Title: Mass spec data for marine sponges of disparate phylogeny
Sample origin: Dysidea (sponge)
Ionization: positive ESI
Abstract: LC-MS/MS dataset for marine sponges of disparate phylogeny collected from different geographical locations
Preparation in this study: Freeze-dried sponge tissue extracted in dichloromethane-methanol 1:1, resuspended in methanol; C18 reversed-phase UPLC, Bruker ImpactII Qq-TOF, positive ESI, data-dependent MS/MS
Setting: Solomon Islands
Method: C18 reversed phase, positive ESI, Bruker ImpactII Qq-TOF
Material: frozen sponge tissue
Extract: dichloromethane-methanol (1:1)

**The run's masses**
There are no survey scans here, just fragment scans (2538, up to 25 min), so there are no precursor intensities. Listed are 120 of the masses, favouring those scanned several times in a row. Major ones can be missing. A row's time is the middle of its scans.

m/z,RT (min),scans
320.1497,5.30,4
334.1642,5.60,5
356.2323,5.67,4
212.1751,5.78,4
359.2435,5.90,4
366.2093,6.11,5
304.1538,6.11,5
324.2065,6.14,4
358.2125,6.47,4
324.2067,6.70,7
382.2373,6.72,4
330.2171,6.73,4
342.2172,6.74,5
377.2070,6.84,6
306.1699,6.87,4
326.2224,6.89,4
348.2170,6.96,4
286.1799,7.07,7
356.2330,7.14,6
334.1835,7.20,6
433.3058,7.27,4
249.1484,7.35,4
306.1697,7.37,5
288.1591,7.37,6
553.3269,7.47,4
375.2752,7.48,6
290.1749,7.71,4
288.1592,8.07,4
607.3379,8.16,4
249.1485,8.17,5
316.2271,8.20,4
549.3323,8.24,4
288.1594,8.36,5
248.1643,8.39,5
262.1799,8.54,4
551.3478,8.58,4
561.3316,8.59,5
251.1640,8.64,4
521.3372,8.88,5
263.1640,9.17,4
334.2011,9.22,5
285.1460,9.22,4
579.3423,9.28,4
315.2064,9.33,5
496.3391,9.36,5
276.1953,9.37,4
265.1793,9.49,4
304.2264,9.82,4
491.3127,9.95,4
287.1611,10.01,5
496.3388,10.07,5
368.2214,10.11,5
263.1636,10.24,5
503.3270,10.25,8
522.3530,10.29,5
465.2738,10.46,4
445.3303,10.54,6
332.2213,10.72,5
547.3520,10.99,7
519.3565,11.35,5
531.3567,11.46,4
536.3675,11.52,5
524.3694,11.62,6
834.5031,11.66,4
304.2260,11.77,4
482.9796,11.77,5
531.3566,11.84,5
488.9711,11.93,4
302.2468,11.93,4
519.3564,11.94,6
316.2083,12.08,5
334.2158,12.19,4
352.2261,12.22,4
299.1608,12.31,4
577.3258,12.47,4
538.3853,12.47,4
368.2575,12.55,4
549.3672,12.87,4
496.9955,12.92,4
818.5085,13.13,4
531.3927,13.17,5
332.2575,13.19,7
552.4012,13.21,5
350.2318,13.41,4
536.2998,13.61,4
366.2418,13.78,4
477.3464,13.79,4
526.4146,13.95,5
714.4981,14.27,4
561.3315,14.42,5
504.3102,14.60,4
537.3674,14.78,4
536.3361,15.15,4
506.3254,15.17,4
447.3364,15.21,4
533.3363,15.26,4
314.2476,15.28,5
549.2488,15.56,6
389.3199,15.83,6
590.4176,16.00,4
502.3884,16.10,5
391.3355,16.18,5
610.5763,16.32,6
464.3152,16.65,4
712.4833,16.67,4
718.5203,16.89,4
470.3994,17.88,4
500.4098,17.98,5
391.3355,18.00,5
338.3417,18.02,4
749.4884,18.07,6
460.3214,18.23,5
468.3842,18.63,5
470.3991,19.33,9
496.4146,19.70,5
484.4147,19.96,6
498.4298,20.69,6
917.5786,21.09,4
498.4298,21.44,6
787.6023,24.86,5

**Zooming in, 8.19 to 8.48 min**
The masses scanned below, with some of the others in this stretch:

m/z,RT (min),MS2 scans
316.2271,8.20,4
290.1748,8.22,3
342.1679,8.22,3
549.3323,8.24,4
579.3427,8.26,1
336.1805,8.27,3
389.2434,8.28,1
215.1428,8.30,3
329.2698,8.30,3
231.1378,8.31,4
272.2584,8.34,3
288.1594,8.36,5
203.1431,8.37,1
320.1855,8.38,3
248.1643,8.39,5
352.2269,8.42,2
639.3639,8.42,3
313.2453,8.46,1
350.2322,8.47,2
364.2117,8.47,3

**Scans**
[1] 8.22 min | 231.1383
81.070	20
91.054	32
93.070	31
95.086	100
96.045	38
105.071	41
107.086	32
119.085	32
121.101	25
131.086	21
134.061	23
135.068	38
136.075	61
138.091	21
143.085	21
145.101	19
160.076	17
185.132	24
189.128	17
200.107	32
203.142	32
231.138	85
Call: Ion formula C15H19O2+; adduct and structure open. Estimated probability 0.98.
Assigned peaks:
- 231.138 precursor
- 189.128 C13H17O+
- 185.132 C14H17+
- 145.101 C11H13+
- 143.085 C11H11+
- 131.086 C10H11+
- 119.085 C9H11+
- 107.086 C8H11+
- 105.071 C8H9+
- 95.086 C7H11+
- 93.070 C7H9+
- 91.054 C7H7+
- 81.070 C6H9+

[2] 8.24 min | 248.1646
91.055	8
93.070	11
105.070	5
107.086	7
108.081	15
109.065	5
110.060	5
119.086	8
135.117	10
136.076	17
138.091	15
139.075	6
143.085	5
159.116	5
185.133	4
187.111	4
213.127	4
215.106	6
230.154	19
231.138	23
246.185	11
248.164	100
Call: Ion formula C15H22NO2+; adduct and structure open. Estimated probability 0.98.
Assigned peaks:
- 248.164 precursor
- 231.138 C15H19O2+
- 230.154 C15H20NO+
- 213.127 C15H17O+
- 187.111 C13H15O+
- 185.133 C14H17+
- 159.116 C12H15+
- 143.085 C11H11+
- 139.075 C8H11O2+
- 138.091 C8H12NO+
- 136.076 C8H10NO+
- 119.086 C9H11+
- 110.060 C6H8NO+
- 109.065 C7H9O+
- 108.081 C7H10N+
- 107.086 C8H11+
- 105.070 C8H9+
- 93.070 C7H9+
- 91.055 C7H7+

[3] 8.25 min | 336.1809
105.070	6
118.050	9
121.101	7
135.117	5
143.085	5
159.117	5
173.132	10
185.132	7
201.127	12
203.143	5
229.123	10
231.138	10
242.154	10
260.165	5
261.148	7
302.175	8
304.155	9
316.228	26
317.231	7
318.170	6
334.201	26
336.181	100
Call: Mass differences fit H2O to 318.170, CH4O to 304.155, C2H5NO2 to 261.148. Low-mass fragments fit 173.132 C13H17+, 159.117 C12H15+, 143.085 C11H11+, 118.050 C4H8NO3+, 105.070 C8H9+.

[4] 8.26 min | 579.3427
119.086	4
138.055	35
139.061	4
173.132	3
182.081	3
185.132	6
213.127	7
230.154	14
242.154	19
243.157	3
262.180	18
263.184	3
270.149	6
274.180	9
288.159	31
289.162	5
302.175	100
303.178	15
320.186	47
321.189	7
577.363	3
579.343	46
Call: Ion formula probably C34H47N2O6+. Estimated probability 0.65.
Assigned peaks:
- 579.343 precursor
- 320.186 C18H26NO4+
- 302.175 C18H24NO3+
- 288.159 C17H22NO3+
- 274.180 C17H24NO2+
- 270.149 C17H20NO2+
- 262.180 C16H24NO2+
- 242.154 C16H20NO+
- 230.154 C15H20NO+
- 213.127 C15H17O+
- 185.132 C14H17+
- 138.055 C7H8NO2+

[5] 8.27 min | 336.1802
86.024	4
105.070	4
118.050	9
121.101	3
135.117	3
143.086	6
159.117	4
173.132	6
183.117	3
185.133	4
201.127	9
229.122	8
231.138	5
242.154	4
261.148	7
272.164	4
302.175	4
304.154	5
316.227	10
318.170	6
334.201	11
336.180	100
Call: Mass differences fit H2O to 318.170, CH4O to 304.154, CH2O2 + H2O to 272.164, C2H5NO2 to 261.148. Low-mass fragments fit 173.132 C13H17+, 159.117 C12H15+, 143.086 C11H11+, 118.050 C4H8NO3+, 105.070 C8H9+, 86.024 C3H4NO2+.

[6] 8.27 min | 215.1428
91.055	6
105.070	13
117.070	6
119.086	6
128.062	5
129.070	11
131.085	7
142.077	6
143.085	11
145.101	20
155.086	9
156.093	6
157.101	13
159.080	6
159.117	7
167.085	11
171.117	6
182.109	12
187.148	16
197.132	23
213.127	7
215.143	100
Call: Ion formula C15H19O+; adduct and structure open. Estimated probability 1.00. Likely class: Prenol lipids.
Assigned peaks:
- 215.143 precursor
- 197.132 C15H17+
- 187.148 C14H19+
- 182.109 C14H14+•
- 171.117 C13H15+
- 167.085 C13H11+
- 159.117 C12H15+
- 159.080 C11H11O+
- 157.101 C12H13+
- 156.093 C12H12+•
- 155.086 C12H11+
- 145.101 C11H13+
- 143.085 C11H11+
- 142.077 C11H10+•
- 131.085 C10H11+
- 129.070 C10H9+
- 128.062 C10H8+•
- 119.086 C9H11+
- 117.070 C9H9+
- 105.070 C8H9+
- 91.055 C7H7+

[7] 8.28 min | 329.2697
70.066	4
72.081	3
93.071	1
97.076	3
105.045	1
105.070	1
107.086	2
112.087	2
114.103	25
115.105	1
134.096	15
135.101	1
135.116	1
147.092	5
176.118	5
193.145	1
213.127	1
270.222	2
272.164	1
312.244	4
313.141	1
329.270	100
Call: Formula only (level 4): C20H32N4, [M+H]+.
Assigned peaks:
- 329.270 precursor
- 312.244 C20H30N3+
- 270.222 C19H28N+
- 193.145 C10H17N4+
- 176.118 C10H14N3+
- 147.092 C9H11N2+
- 134.096 C9H12N+
- 114.103 C5H12N3+
- 112.087 C5H10N3+
- 107.086 C8H11+
- 105.045 C6H5N2+
- 97.076 C5H9N2+
- 93.071 C7H9+
- 72.081 C4H10N+
- 70.066 C4H8N+

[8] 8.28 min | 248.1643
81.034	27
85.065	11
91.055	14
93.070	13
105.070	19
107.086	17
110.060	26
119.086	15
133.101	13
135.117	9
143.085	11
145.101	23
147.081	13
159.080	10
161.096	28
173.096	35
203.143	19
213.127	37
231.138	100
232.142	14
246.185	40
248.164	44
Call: Ion formula C15H22NO2+; adduct and structure open. Estimated probability 1.00.
Assigned peaks:
- 248.164 precursor
- 231.138 C15H19O2+
- 213.127 C15H17O+
- 203.143 C14H19O+
- 173.096 C12H13O+
- 161.096 C11H13O+
- 159.080 C11H11O+
- 147.081 C10H11O+
- 145.101 C11H13+
- 143.085 C11H11+
- 133.101 C10H13+
- 119.086 C9H11+
- 107.086 C8H11+
- 105.070 C8H9+
- 93.070 C7H9+
- 91.055 C7H7+
- 85.065 C5H9O+
- 81.034 C5H5O+

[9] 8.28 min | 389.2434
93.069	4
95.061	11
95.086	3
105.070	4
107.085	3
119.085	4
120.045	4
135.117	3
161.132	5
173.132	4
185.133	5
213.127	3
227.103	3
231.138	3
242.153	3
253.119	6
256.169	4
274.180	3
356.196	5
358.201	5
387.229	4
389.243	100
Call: Mass differences fit CH5N to 358.201. Formula candidates: C22H33N2O4+, score 0.79. If right, neutral C22H32N2O4, [M+H]+. Under C22H33N2O4+: peaks explained: 358.201 C21H28NO4+, 274.180 C17H24NO2+, 256.169 C17H22NO+, 253.119 C12H17N2O4+, 242.153 C16H20NO+, 231.138 C15H19O2+, 227.103 C10H15N2O4+, 213.127 C15H17O+, 185.133 C14H17+, 173.132 C13H17+, 161.132 C12H17+, 120.045 C7H6NO+, 119.085 C9H11+, 107.085 C8H11+, 105.070 C8H9+, 95.086 C7H11+, 95.061 C5H7N2+, 93.069 C7H9+.

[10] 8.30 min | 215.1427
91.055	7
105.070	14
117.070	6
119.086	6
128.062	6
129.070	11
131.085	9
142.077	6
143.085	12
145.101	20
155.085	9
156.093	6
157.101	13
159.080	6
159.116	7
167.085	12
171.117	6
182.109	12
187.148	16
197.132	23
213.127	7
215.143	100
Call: Ion formula C15H19O+; adduct and structure open. Estimated probability 1.00. Likely class: Prenol lipids.
Assigned peaks:
- 215.143 precursor
- 197.132 C15H17+
- 187.148 C14H19+
- 182.109 C14H14+•
- 171.117 C13H15+
- 167.085 C13H11+
- 159.116 C12H15+
- 159.080 C11H11O+
- 157.101 C12H13+
- 156.093 C12H12+•
- 155.085 C12H11+
- 145.101 C11H13+
- 143.085 C11H11+
- 142.077 C11H10+•
- 131.085 C10H11+
- 129.070 C10H9+
- 128.062 C10H8+•
- 119.086 C9H11+
- 117.070 C9H9+
- 105.070 C8H9+
- 91.055 C7H7+

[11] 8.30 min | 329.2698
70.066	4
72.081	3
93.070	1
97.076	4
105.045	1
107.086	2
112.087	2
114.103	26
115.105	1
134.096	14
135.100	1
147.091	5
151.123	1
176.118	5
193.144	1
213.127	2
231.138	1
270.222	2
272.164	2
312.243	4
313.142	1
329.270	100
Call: C20H33N4+ fits the precursor's mass; [M+H]+ of C20H32N4. Structure not assigned.
Assigned peaks:
- 329.270 precursor
- 312.243 C20H30N3+
- 270.222 C19H28N+
- 193.144 C10H17N4+
- 176.118 C10H14N3+
- 151.123 C9H15N2+
- 147.091 C9H11N2+
- 134.096 C9H12N+
- 114.103 C5H12N3+
- 112.087 C5H10N3+
- 107.086 C8H11+
- 105.045 C6H5N2+
- 97.076 C5H9N2+
- 93.070 C7H9+
- 72.081 C4H10N+
- 70.066 C4H8N+

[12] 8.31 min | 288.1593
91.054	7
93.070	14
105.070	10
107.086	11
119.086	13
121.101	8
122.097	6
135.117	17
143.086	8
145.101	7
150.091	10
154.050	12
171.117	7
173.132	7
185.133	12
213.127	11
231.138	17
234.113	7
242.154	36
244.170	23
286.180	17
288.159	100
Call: Ion formula C17H22NO3+; adduct and structure open. Estimated probability 1.00.
Assigned peaks:
- 288.159 precursor
- 244.170 C16H22NO+
- 242.154 C16H20NO+
- 234.113 C13H16NO3+
- 231.138 C15H19O2+
- 213.127 C15H17O+
- 185.133 C14H17+
- 173.132 C13H17+
- 171.117 C13H15+
- 154.050 C7H8NO3+
- 150.091 C9H12NO+
- 145.101 C11H13+
- 143.086 C11H11+
- 122.097 C8H12N+
- 119.086 C9H11+
- 107.086 C8H11+
- 105.070 C8H9+
- 93.070 C7H9+
- 91.054 C7H7+

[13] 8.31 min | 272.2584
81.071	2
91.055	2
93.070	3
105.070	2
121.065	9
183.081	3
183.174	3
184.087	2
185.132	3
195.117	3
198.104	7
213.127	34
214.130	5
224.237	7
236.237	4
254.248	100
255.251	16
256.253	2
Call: Ion formula probably C16H34NO2+. Another ion of the same compound would help confirm this. Estimated probability 0.84.
Assigned peaks:
- 254.248 C16H32NO+
- 224.237 C15H30N+

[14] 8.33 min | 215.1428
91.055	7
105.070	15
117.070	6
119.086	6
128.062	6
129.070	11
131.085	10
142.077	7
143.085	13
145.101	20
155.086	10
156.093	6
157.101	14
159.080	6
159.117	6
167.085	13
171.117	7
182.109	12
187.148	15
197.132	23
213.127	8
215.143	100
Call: Ion formula C15H19O+; adduct and structure open. Estimated probability 1.00. Likely class: Prenol lipids.
Assigned peaks:
- 215.143 precursor
- 197.132 C15H17+
- 187.148 C14H19+
- 182.109 C14H14+•
- 171.117 C13H15+
- 167.085 C13H11+
- 159.117 C12H15+
- 159.080 C11H11O+
- 157.101 C12H13+
- 156.093 C12H12+•
- 155.086 C12H11+
- 145.101 C11H13+
- 143.085 C11H11+
- 142.077 C11H10+•
- 131.085 C10H11+
- 129.070 C10H9+
- 128.062 C10H8+•
- 119.086 C9H11+
- 117.070 C9H9+
- 105.070 C8H9+
- 91.055 C7H7+

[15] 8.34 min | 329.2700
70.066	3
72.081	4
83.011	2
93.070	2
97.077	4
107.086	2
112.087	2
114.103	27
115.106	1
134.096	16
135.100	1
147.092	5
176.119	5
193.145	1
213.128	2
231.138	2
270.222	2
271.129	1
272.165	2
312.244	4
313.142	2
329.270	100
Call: Formula only (level 4): C20H32N4, [M+H]+.
Assigned peaks:
- 329.270 precursor
- 312.244 C20H30N3+
- 270.222 C19H28N+
- 193.145 C10H17N4+
- 176.119 C10H14N3+
- 147.092 C9H11N2+
- 134.096 C9H12N+
- 114.103 C5H12N3+
- 112.087 C5H10N3+
- 107.086 C8H11+
- 97.077 C5H9N2+
- 93.070 C7H9+
- 72.081 C4H10N+
- 70.066 C4H8N+

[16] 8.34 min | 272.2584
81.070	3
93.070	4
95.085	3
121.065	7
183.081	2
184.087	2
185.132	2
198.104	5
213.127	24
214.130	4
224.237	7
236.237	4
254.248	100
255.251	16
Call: Ion C16H34NO2+, likely [M+H]+ of C16H33NO2; structure open. Estimated probability 0.95.
Assigned peaks:
- 254.248 C16H32NO+
- 224.237 C15H30N+

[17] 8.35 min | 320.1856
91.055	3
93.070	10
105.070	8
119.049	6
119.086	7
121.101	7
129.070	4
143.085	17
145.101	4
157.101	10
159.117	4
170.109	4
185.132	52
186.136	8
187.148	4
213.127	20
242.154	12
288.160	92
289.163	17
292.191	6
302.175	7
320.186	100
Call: Ion formula C18H26NO4+; adduct and structure open. Estimated probability 1.00.
Assigned peaks:
- 320.186 precursor
- 302.175 C18H24NO3+
- 292.191 C17H26NO3+
- 288.160 C17H22NO3+
- 242.154 C16H20NO+
- 213.127 C15H17O+
- 185.132 C14H17+
- 157.101 C12H13+
- 145.101 C11H13+
- 143.085 C11H11+
- 129.070 C10H9+
- 119.086 C9H11+
- 119.049 C8H7O+
- 105.070 C8H9+
- 93.070 C7H9+

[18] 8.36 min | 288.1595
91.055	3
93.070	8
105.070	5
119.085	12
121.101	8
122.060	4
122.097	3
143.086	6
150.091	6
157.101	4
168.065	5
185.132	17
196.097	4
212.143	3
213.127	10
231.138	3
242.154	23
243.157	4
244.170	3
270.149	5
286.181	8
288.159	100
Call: Ion formula C17H22NO3+; adduct and structure open. Estimated probability 1.00.
Assigned peaks:
- 288.159 precursor
- 270.149 C17H20NO2+
- 244.170 C16H22NO+
- 242.154 C16H20NO+
- 231.138 C15H19O2+
- 213.127 C15H17O+
- 212.143 C15H18N+
- 196.097 C10H14NO3+
- 185.132 C14H17+
- 168.065 C8H10NO3+
- 157.101 C12H13+
- 150.091 C9H12NO+
- 143.086 C11H11+
- 122.097 C8H12N+
- 122.060 C7H8NO+
- 119.085 C9H11+
- 105.070 C8H9+
- 93.070 C7H9+
- 91.055 C7H7+

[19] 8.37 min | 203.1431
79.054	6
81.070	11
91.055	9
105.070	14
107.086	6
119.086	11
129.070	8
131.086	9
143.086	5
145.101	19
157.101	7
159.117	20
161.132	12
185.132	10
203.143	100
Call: Ion formula C14H19O+; adduct and structure open. Estimated probability 1.00.
Assigned peaks:
- 203.143 precursor
- 185.132 C14H17+
- 161.132 C12H17+
- 159.117 C12H15+
- 157.101 C12H13+
- 145.101 C11H13+
- 143.086 C11H11+
- 131.086 C10H11+
- 129.070 C10H9+
- 119.086 C9H11+
- 107.086 C8H11+
- 105.070 C8H9+
- 81.070 C6H9+
- 79.054 C6H7+

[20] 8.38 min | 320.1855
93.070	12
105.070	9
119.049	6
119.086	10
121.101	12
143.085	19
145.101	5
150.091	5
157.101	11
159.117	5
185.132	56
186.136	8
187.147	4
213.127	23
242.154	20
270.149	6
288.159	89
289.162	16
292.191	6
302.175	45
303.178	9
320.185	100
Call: Ion formula C18H26NO4+; adduct and structure open. Estimated probability 1.00.
Assigned peaks:
- 320.185 precursor
- 302.175 C18H24NO3+
- 292.191 C17H26NO3+
- 288.159 C17H22NO3+
- 270.149 C17H20NO2+
- 242.154 C16H20NO+
- 213.127 C15H17O+
- 187.147 C14H19+
- 185.132 C14H17+
- 159.117 C12H15+
- 157.101 C12H13+
- 150.091 C9H12NO+
- 145.101 C11H13+
- 143.085 C11H11+
- 119.086 C9H11+
- 119.049 C8H7O+
- 105.070 C8H9+
- 93.070 C7H9+

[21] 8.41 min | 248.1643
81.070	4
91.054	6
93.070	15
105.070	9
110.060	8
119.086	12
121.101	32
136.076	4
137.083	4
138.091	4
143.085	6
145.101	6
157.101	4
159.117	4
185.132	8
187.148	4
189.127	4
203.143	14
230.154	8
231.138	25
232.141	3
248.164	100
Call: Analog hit: parthenolide | C=C1C(=O)OC2C1CCC(C)=CCCC1(C)OC21 | [M+H]+ | delta -0.9840 | +HN -O. (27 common, 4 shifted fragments) So [M+H]+ of C15H21NO2. The link is tentative.
Assigned peaks:
- 248.164 precursor
- 231.138 C15H19O2+
- 230.154 C15H20NO+
- 203.143 C14H19O+
- 189.127 C13H17O+
- 187.148 C14H19+
- 185.132 C14H17+
- 159.117 C12H15+
- 157.101 C12H13+
- 145.101 C11H13+
- 143.085 C11H11+
- 136.076 C8H10NO+
- 119.086 C9H11+
- 105.070 C8H9+
- 93.070 C7H9+
- 91.054 C7H7+
- 81.070 C6H9+

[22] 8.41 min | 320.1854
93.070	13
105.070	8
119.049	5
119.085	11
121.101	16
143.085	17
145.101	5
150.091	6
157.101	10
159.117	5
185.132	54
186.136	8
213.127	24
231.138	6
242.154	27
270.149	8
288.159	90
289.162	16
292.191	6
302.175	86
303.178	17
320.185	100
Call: Ion formula C18H26NO4+; adduct and structure open. Estimated probability 1.00.
Assigned peaks:
- 320.185 precursor
- 302.175 C18H24NO3+
- 292.191 C17H26NO3+
- 288.159 C17H22NO3+
- 270.149 C17H20NO2+
- 242.154 C16H20NO+
- 231.138 C15H19O2+
- 213.127 C15H17O+
- 185.132 C14H17+
- 159.117 C12H15+
- 157.101 C12H13+
- 150.091 C9H12NO+
- 145.101 C11H13+
- 143.085 C11H11+
- 119.085 C9H11+
- 119.049 C8H7O+
- 105.070 C8H9+
- 93.070 C7H9+

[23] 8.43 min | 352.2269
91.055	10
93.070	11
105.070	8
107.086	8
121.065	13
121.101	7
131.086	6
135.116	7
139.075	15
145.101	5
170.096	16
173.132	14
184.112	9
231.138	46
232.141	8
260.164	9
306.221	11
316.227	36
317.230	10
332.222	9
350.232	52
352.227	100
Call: Mass differences fit HF to 332.222, CH2O2 to 306.221. Low-mass fragments fit 173.132 C13H17+, 170.096 C12H12N+, 145.101 C11H13+, 131.086 C10H11+, 121.065 C8H9O+, 107.086 C8H11+, 105.070 C8H9+, 93.070 C7H9+, 91.055 C7H7+.

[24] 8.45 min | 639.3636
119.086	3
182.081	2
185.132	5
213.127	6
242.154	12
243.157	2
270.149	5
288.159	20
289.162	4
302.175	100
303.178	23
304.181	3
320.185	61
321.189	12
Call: Ion formula C36H51N2O8+; adduct and structure open. Another ion of the same compound would help confirm this. Estimated probability 0.90.
Assigned peaks:
- 320.185 C18H26NO4+
- 302.175 C18H24NO3+
- 288.159 C17H22NO3+
- 270.149 C17H20NO2+
- 242.154 C16H20NO+
- 213.127 C15H17O+
- 185.132 C14H17+

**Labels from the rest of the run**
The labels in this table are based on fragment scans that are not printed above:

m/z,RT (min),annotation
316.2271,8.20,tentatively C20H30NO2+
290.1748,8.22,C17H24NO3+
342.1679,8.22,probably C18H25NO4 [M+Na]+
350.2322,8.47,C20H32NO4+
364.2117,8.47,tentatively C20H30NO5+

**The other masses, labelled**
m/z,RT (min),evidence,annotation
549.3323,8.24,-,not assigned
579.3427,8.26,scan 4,tentatively C34H47N2O6+
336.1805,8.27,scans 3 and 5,not assigned
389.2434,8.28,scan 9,not assigned
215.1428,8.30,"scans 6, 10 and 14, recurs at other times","C15H19O+ (perhaps background, or a peak's tail)"
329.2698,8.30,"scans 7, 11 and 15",probably C20H32N4 [M+H]+
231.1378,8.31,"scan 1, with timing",probably [M+H-NH3]+ of the molecule that gives 248.1643 (C15H21NO2)
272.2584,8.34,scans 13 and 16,probably C16H33NO2 [M+H]+
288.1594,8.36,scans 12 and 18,C17H22NO3+
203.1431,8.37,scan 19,C14H19O+
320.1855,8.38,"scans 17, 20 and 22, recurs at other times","C18H26NO4+ (perhaps background, or a peak's tail)"
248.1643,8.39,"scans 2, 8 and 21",probably C15H21NO2 [M+H]+
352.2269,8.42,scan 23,not assigned
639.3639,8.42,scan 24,probably C36H51N2O8+
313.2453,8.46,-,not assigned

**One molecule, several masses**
- At 8.39 min, 2 masses probably come from one molecule, C15H21NO2: 248.1643 [M+H]+ and 231.1378 [M+H-NH3]+.